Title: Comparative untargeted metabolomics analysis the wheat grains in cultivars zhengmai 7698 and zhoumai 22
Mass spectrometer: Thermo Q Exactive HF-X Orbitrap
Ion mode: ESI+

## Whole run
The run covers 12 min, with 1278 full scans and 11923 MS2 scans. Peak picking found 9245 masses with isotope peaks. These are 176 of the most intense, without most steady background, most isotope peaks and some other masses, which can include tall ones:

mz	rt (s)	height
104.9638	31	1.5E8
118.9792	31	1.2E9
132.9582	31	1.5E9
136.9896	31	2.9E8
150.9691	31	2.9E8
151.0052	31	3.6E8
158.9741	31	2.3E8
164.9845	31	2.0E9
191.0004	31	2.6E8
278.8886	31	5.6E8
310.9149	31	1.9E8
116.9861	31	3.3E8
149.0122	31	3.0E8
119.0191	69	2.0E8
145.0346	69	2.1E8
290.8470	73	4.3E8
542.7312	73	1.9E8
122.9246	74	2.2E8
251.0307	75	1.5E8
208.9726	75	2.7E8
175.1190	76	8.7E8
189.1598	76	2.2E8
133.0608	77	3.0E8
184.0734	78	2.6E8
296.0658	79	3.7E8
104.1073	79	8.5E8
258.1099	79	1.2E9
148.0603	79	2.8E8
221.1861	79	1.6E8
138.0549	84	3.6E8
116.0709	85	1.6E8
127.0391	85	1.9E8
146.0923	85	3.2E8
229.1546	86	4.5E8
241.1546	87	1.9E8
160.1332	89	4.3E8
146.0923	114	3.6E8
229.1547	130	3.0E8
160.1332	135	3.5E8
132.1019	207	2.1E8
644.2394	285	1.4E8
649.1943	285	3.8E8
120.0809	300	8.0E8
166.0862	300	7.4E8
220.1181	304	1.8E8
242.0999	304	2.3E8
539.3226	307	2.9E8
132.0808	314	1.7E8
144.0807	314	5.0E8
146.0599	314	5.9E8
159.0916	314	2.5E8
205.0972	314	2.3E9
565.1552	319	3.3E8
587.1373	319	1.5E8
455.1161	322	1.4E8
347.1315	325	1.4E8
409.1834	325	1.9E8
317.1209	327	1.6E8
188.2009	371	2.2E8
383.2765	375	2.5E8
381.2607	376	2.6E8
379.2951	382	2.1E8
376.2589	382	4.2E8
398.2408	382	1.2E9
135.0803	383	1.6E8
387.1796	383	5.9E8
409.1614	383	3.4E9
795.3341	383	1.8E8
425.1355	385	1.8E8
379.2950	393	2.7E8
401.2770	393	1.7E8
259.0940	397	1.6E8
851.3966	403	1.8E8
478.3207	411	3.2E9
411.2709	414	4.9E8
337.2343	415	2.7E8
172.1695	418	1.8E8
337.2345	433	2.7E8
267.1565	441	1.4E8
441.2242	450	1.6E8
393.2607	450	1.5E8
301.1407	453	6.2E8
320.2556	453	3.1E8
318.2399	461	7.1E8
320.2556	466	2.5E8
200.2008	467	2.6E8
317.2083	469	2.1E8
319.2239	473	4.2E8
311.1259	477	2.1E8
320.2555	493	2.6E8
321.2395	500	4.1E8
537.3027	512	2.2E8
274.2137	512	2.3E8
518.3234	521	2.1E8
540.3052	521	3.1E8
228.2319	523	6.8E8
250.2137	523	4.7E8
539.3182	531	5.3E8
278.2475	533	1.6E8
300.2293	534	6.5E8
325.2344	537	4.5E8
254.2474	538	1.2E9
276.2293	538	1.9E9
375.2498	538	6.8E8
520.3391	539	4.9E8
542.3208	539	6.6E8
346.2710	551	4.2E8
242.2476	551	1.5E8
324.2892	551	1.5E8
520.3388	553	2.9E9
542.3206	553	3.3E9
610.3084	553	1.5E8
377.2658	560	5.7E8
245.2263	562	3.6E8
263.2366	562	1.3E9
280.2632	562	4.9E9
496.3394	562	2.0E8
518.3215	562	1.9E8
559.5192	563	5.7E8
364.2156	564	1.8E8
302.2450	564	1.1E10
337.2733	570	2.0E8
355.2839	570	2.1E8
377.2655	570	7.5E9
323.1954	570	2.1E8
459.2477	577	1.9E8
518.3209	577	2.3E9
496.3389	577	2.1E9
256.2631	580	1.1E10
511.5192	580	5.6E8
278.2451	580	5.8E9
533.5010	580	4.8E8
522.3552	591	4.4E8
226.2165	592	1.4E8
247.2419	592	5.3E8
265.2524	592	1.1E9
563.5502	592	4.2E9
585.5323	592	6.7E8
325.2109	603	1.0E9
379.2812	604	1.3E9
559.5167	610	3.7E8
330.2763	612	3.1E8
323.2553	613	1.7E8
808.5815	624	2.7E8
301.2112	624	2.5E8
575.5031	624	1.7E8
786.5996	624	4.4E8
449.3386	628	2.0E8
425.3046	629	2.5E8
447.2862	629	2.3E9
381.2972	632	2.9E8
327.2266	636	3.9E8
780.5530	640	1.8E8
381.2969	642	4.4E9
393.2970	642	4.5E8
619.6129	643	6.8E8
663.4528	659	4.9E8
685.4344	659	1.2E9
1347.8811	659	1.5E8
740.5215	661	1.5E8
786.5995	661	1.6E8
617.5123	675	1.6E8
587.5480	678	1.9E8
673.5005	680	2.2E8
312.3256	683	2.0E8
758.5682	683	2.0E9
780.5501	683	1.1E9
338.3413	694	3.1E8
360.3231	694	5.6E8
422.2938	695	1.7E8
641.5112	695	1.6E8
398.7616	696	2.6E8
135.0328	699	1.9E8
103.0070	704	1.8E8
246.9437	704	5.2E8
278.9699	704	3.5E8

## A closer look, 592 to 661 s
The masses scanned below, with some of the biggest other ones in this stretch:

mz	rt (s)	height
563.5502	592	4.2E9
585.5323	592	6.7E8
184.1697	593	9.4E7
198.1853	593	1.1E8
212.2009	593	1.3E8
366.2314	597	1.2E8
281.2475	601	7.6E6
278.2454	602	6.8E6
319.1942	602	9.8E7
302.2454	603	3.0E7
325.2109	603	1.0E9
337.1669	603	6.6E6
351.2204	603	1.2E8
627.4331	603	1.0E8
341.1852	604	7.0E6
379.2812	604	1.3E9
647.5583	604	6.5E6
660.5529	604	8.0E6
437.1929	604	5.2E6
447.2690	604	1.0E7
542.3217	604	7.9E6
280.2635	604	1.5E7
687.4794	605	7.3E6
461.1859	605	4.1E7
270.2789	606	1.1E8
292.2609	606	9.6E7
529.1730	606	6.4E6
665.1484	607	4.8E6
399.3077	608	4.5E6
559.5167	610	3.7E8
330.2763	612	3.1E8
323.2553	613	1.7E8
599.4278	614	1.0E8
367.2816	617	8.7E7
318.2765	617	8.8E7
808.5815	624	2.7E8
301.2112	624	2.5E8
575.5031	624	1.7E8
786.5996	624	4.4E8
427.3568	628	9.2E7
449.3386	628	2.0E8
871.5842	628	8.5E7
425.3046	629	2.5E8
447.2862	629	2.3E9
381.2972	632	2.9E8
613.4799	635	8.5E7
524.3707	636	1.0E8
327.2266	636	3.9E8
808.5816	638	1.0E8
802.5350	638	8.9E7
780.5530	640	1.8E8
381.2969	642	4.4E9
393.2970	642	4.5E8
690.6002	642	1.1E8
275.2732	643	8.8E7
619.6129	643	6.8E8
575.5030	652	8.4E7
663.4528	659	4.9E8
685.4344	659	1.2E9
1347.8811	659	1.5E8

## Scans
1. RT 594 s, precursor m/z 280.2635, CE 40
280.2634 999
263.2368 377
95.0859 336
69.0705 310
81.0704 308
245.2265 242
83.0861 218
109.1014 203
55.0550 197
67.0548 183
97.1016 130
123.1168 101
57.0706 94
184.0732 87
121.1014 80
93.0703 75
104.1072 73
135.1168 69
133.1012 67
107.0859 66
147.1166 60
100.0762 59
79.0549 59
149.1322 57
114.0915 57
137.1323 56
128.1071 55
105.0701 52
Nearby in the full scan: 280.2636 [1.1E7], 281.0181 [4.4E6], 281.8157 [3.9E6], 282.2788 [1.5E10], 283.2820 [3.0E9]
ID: Tentatively the lipid FA 18:2 amide (C18H33NO, [M+H]+).
Assigned peaks: 55.0550 C4H7+; 57.0706 C4H9+; 67.0548 C5H7+; 69.0705 C5H9+; 79.0549 C6H7+; 81.0704 C6H9+; 83.0861 C6H11+; 93.0703 C7H9+; 95.0859 C7H11+; 97.1016 C7H13+; 100.0762 C5H10NO+; 104.1072 C5H14NO+; 105.0701 C8H9+; 107.0859 C8H11+; 109.1014 C8H13+; 114.0915 C6H12NO+; 121.1014 C9H13+; 123.1168 C9H15+; 128.1071 C7H14NO+; 133.1012 C10H13+; 135.1168 C10H15+; 137.1323 C10H17+; 147.1166 C11H15+; 149.1322 C11H17+; 245.2265 C18H29+ (H2O + NH3 lost); 263.2368 C18H31O+ (NH3 lost); 280.2634 precursor

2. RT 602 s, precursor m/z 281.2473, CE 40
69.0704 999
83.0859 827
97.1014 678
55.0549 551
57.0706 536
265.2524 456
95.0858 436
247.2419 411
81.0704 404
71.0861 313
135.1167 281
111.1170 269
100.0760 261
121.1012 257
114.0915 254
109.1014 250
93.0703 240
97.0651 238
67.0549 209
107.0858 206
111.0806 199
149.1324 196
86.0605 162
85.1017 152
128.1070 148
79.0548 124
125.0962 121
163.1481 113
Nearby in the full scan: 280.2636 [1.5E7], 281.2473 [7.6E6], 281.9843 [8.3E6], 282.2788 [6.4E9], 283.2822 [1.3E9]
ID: Low-mass fragments fit 163.1481 C12H19+, 149.1324 C11H17+, 135.1167 C10H15+, 121.1012 C9H13+, 111.1170 C8H15+, 111.0806 C7H11O+, 109.1014 C8H13+, 107.0858 C8H11+, 97.1014 C7H13+, 97.0651 C6H9O+, 95.0858 C7H11+, 93.0703 C7H9+, 85.1017 C6H13+, 83.0859 C6H11+, 81.0704 C6H9+, 79.0548 C6H7+, 71.0861 C5H11+, 69.0704 C5H9+, 67.0549 C5H7+, 57.0706 C4H9+, 55.0549 C4H7+. The spectrum may be mixed.

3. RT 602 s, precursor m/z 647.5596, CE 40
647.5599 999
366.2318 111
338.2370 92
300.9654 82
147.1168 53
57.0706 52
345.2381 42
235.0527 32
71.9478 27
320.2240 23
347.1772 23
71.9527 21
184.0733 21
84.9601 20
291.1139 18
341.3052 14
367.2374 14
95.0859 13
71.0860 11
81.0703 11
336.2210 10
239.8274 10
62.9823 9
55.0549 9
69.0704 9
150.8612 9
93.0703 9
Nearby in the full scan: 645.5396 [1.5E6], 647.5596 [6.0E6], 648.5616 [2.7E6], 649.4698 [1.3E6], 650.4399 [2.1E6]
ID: Low-mass fragments fit 147.1168 C11H15+, 95.0859 C7H11+, 93.0703 C7H9+, 81.0703 C6H9+, 71.0860 C5H11+, 69.0704 C5H9+, 57.0706 C4H9+, 55.0549 C4H7+.

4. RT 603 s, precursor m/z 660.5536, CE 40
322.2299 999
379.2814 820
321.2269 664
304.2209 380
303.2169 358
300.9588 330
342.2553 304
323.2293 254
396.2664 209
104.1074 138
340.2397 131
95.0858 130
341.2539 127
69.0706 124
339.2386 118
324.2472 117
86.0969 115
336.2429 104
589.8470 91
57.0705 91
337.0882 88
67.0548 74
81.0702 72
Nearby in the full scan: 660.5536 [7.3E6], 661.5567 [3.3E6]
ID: Low-mass fragments fit 104.1074 C5H14NO+, 95.0858 C7H11+, 86.0969 C5H12N+, 81.0702 C6H9+, 69.0706 C5H9+, 67.0548 C5H7+, 57.0705 C4H9+.

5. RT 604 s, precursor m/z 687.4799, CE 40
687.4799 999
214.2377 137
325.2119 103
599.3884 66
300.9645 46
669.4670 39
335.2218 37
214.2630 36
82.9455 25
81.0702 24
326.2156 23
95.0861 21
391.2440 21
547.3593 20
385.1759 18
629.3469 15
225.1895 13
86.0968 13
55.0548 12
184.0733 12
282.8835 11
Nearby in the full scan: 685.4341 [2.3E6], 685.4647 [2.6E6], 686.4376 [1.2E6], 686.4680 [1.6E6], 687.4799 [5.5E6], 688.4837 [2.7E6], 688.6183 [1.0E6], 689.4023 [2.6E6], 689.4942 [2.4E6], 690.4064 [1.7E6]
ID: Low-mass fragments fit 95.0861 C7H11+, 86.0968 C5H12N+, 81.0702 C6H9+, 55.0548 C4H7+.

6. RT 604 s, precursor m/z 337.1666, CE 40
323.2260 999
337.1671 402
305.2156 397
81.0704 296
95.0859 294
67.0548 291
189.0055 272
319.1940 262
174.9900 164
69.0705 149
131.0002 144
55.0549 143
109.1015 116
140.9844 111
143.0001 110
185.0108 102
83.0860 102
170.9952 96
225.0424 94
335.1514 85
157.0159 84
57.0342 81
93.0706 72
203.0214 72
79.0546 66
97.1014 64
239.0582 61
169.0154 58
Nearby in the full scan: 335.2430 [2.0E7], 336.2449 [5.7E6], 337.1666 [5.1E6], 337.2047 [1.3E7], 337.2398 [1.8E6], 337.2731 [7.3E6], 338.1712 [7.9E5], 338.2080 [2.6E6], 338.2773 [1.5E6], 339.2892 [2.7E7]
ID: Low-mass fragments fit 109.1015 C8H13+, 97.1014 C7H13+, 95.0859 C7H11+, 93.0706 C7H9+, 83.0860 C6H11+, 81.0704 C6H9+, 79.0546 C6H7+, 69.0705 C5H9+, 67.0548 C5H7+, 57.0342 C3H5O+, 55.0549 C4H7+. The spectrum may be mixed.

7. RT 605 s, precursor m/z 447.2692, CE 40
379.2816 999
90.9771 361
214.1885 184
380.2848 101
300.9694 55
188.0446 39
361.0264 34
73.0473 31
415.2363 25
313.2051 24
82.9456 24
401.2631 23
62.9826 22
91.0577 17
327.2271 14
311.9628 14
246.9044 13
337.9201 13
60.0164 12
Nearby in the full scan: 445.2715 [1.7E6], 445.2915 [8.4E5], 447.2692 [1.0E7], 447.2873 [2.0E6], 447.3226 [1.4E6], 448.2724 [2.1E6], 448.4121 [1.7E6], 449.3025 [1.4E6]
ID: Tentative composition C28H38NaO3+. The selected precursor is its M+2 isotope peak.

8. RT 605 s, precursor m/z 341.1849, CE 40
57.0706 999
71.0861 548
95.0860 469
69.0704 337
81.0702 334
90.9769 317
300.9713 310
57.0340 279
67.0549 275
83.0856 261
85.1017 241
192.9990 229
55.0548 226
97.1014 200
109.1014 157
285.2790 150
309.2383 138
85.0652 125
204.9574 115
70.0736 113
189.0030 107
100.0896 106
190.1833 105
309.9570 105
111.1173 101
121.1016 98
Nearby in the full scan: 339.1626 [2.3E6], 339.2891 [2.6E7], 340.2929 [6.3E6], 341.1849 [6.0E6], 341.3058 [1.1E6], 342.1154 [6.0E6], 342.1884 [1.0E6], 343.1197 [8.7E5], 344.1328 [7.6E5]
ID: Tentative composition C20H25N2O3+. The call may need more than this one scan.
Assigned peaks: 55.0548 C4H7+; 57.0340 C3H5O+; 57.0706 C4H9+; 67.0549 C5H7+; 69.0704 C5H9+; 71.0861 C5H11+; 81.0702 C6H9+; 83.0856 C6H11+; 85.0652 C5H9O+; 85.1017 C6H13+; 95.0860 C7H11+; 97.1014 C7H13+; 109.1014 C8H13+; 111.1173 C8H15+; 121.1016 C9H13+
Candidates for C20H21NO3 [M+NH4]+, with the chance of each: 0.20 Fmoc-Prolinol, O=C(OCC1c2ccccc2-c2ccccc21)N1CCCC1CO; 0.80 other

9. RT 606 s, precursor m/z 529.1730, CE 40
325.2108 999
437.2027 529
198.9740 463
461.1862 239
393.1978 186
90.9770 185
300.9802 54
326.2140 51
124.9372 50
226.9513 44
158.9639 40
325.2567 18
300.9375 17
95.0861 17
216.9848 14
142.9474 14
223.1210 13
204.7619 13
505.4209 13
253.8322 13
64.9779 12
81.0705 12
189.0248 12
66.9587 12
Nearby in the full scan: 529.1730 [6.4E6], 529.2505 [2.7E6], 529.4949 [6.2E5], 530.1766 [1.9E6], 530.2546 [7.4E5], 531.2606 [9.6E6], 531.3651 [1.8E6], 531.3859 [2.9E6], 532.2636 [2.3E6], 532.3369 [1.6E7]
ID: Unassigned.

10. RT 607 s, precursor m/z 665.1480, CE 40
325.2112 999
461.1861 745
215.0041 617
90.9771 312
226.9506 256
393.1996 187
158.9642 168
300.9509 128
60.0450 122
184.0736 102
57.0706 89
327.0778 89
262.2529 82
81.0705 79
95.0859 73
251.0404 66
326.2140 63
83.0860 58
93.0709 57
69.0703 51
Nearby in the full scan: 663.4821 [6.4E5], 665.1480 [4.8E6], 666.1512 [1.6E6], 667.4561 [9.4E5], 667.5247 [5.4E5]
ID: Low-mass fragments fit 95.0859 C7H11+, 93.0709 C7H9+, 83.0860 C6H11+, 81.0705 C6H9+, 69.0703 C5H9+, 60.0450 C2H6NO+, 57.0706 C4H9+.

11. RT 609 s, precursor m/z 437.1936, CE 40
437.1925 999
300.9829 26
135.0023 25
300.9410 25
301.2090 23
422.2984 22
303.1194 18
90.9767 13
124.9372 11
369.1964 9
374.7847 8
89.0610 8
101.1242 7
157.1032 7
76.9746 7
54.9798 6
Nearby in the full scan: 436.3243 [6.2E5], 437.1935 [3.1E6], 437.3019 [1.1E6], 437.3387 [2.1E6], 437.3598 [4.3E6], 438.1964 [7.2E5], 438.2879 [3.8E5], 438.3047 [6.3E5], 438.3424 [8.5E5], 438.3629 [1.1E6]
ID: Tentative composition C24H30NaO6+. The call may need more than this one scan. The spectrum may be mixed.

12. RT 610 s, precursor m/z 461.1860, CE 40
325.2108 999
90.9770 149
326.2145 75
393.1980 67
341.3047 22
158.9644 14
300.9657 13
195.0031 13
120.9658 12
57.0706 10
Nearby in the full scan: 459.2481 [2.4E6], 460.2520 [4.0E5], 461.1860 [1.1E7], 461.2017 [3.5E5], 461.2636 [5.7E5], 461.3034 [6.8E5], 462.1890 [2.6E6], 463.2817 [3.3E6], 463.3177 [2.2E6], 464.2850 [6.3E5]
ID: Unassigned.

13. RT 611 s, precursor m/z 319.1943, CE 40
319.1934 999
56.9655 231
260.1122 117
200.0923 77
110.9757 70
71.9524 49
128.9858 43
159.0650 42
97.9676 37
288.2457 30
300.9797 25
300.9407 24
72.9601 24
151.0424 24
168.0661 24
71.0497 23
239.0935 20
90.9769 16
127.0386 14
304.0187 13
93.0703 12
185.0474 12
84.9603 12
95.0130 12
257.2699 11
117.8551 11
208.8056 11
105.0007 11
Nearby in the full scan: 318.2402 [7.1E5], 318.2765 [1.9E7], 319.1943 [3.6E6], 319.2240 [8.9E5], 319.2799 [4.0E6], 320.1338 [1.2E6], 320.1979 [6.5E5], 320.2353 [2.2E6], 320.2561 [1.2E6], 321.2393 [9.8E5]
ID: Low-mass fragments fit 95.0130 C5H3O2+, 93.0703 C7H9+, 71.0497 C4H7O+. The spectrum may be mixed.

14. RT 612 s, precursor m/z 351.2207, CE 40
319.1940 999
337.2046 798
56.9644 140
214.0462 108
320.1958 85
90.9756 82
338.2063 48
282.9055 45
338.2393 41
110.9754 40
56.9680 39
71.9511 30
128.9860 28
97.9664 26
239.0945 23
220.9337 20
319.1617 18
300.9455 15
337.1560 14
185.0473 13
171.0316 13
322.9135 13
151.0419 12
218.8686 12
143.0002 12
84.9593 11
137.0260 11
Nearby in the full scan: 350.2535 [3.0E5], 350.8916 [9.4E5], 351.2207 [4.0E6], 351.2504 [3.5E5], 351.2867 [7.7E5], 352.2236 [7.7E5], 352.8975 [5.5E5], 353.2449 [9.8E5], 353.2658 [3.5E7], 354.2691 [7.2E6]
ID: Formula candidates: C17H35O5S+, score 0.30.

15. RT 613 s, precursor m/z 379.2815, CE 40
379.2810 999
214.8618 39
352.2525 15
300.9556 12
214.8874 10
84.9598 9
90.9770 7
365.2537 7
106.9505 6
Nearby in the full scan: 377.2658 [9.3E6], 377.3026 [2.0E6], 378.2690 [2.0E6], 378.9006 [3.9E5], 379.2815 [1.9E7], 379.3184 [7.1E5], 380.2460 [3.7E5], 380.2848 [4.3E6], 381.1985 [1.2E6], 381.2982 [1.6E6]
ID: Tentative composition C21H40NaO4+. Another ion of the same compound would help confirm this.

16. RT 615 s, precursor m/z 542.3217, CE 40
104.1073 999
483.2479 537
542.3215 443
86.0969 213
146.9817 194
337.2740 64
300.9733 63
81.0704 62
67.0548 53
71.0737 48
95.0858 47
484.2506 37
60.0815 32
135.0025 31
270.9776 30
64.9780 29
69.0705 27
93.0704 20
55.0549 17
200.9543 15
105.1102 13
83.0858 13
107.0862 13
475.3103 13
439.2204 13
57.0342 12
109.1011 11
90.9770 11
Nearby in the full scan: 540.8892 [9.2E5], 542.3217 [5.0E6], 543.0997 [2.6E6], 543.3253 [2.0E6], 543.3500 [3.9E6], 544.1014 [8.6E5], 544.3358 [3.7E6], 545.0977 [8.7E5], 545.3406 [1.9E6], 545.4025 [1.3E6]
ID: C26H50NNaO7P+; most likely C26H50NO7P as [M+Na]+. No structure assigned. Likely class: Glycerophospholipids.
Assigned peaks: 67.0548 C5H7+; 81.0704 C6H9+; 86.0969 C5H12N+; 95.0858 C7H11+; 104.1073 C5H14NO+; 146.9817 C2H5NaO4P+; 337.2740 C21H37O3+; 483.2479 C23H41NaO7P+ (C3H9N lost); 542.3215 precursor

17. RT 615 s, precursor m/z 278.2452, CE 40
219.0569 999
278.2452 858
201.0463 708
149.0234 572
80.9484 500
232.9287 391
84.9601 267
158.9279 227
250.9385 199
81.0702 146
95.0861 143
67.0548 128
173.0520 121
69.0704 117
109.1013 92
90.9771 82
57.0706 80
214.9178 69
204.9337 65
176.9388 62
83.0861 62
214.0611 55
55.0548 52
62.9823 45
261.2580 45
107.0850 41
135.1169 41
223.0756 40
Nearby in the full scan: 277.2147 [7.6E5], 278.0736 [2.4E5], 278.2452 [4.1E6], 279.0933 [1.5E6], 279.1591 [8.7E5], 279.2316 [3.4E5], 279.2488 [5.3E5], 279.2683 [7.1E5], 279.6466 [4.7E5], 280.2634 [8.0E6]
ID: Composition C16H33NNaO+; not identified further. Another ion of the same compound would help confirm this. Some main peaks are unassigned, so the spectrum may be mixed.

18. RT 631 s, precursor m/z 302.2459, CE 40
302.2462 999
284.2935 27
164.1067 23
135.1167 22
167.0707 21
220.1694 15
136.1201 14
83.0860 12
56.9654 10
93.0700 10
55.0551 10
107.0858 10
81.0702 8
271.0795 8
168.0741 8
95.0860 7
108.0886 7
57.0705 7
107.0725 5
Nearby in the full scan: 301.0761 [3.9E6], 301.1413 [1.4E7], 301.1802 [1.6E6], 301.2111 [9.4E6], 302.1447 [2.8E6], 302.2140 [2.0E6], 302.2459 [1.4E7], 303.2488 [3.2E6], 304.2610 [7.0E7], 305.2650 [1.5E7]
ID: Composition C18H33NNaO+; not identified further. Another ion of the same compound would help confirm this.

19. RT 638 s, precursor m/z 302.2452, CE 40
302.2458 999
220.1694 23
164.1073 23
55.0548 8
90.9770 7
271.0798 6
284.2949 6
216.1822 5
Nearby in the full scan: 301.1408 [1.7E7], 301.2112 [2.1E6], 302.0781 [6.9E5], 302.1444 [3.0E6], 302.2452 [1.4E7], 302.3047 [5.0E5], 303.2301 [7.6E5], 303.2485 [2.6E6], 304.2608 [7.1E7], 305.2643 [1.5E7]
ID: Composition C18H33NNaO+; not identified further. Another ion of the same compound would help confirm this.

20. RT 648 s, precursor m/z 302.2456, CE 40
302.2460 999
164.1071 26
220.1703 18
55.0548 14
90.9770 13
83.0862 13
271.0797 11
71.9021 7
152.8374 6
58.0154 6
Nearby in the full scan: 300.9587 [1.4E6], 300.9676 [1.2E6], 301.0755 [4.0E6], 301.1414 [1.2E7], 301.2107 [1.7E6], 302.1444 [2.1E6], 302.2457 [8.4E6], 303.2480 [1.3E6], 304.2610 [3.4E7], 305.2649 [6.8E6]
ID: Composition C18H33NNaO+; not identified further. Another ion of the same compound would help confirm this.

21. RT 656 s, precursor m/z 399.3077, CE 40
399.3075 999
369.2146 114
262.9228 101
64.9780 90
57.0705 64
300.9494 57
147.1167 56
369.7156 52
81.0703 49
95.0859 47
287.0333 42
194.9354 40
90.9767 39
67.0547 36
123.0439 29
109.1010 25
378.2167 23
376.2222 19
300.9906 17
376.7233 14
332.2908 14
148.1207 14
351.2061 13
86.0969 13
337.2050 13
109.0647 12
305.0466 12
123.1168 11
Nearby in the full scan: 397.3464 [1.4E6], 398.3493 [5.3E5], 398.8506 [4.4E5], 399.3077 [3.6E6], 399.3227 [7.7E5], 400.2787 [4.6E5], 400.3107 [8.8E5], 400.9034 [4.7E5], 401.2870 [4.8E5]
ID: Low-mass fragments fit 147.1167 C11H15+, 123.1168 C9H15+, 109.1010 C8H13+, 95.0859 C7H11+, 86.0969 C5H12N+, 81.0703 C6H9+, 67.0547 C5H7+, 57.0705 C4H9+.

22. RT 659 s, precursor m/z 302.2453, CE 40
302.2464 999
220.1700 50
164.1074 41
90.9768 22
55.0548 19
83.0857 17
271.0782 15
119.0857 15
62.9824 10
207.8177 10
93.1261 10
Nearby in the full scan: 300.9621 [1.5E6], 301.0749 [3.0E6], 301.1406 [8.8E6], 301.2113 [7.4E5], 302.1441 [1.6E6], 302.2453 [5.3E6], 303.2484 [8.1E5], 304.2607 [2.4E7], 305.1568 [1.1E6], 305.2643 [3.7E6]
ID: Composition C18H33NNaO+; not identified further. Another ion of the same compound would help confirm this.

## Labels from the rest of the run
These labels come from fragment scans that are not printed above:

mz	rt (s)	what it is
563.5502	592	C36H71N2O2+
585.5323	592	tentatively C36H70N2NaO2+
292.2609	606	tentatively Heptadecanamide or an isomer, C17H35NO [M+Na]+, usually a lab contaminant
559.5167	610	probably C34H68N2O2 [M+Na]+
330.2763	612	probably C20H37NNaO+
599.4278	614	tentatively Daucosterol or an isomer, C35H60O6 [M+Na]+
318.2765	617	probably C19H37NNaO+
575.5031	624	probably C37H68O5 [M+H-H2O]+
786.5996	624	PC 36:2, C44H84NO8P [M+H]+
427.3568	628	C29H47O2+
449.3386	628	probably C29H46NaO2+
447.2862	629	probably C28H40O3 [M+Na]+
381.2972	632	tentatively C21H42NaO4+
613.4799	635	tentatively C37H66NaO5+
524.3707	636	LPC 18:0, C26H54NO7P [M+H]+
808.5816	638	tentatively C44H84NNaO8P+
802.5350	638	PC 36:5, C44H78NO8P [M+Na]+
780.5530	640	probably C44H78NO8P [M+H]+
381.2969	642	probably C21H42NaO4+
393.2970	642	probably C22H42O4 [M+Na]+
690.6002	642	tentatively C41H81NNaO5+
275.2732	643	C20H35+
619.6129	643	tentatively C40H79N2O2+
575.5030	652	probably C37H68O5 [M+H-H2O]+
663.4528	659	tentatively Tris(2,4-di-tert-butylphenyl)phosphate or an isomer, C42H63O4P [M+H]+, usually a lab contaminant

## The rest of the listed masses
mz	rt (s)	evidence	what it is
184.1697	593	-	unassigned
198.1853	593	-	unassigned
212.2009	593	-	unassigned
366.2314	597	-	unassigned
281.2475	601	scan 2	unassigned
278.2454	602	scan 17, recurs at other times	probably C16H33NNaO+ (the spectrum may be mixed) (perhaps background, or a peak's tail)
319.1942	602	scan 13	unassigned
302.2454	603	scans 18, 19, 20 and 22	probably C18H33NNaO+
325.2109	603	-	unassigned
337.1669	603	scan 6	unassigned
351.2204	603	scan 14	unassigned
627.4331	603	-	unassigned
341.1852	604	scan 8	tentatively C20H25N2O3+
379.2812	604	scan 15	tentatively C21H40NaO4+
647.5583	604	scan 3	unassigned
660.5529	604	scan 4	unassigned
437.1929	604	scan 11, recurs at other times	tentatively C24H30NaO6+ (the spectrum may be mixed) (perhaps background, or a peak's tail)
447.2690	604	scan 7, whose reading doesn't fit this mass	unassigned
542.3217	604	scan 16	probably C26H50NO7P [M+Na]+
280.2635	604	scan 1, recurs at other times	tentatively FA 18:2 amide, C18H33NO [M+H]+ (perhaps background, or a peak's tail)
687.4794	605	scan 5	unassigned
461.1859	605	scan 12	unassigned
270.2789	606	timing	probably [M+H]+ of the molecule that gives 292.2609 (tentatively Heptadecanamide or an isomer), usually a lab contaminant
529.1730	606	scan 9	unassigned
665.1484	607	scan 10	unassigned
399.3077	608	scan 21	unassigned
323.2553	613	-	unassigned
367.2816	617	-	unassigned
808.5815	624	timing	probably [M+Na]+ of the molecule that gives 786.5996 (PC 36:2)
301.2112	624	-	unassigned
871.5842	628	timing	probably [2M+Na]+ of the molecule that gives 447.2862 (C28H40O3)
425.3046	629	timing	probably [M+H]+ of the molecule that gives 447.2862 (C28H40O3)
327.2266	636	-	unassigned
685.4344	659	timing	probably [M+Na]+ of the molecule that gives 663.4528 (tentatively Tris(2,4-di-tert-butylphenyl)phosphate or an isomer), usually a lab contaminant
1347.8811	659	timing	probably [2M+Na]+ of the molecule that gives 663.4528 (tentatively Tris(2,4-di-tert-butylphenyl)phosphate or an isomer), usually a lab contaminant

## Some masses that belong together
- At 606 s, 2 masses probably come from one molecule, tentatively Heptadecanamide or an isomer (C17H35NO), usually a lab contaminant: 292.2609 [M+Na]+ and 270.2789 [M+H]+.
- At 624 s, 2 masses probably come from one molecule, PC 36:2 (C44H84NO8P): 786.5996 [M+H]+ and 808.5815 [M+Na]+.
- At 629 s, 3 masses probably come from one molecule, C28H40O3: 447.2862 [M+Na]+, 425.3046 [M+H]+ and 871.5842 [2M+Na]+.
- At 659 s, 3 masses probably come from one molecule, tentatively Tris(2,4-di-tert-butylphenyl)phosphate or an isomer (C42H63O4P), usually a lab contaminant: 663.4528 [M+H]+, 685.4344 [M+Na]+ and 1347.8811 [2M+Na]+.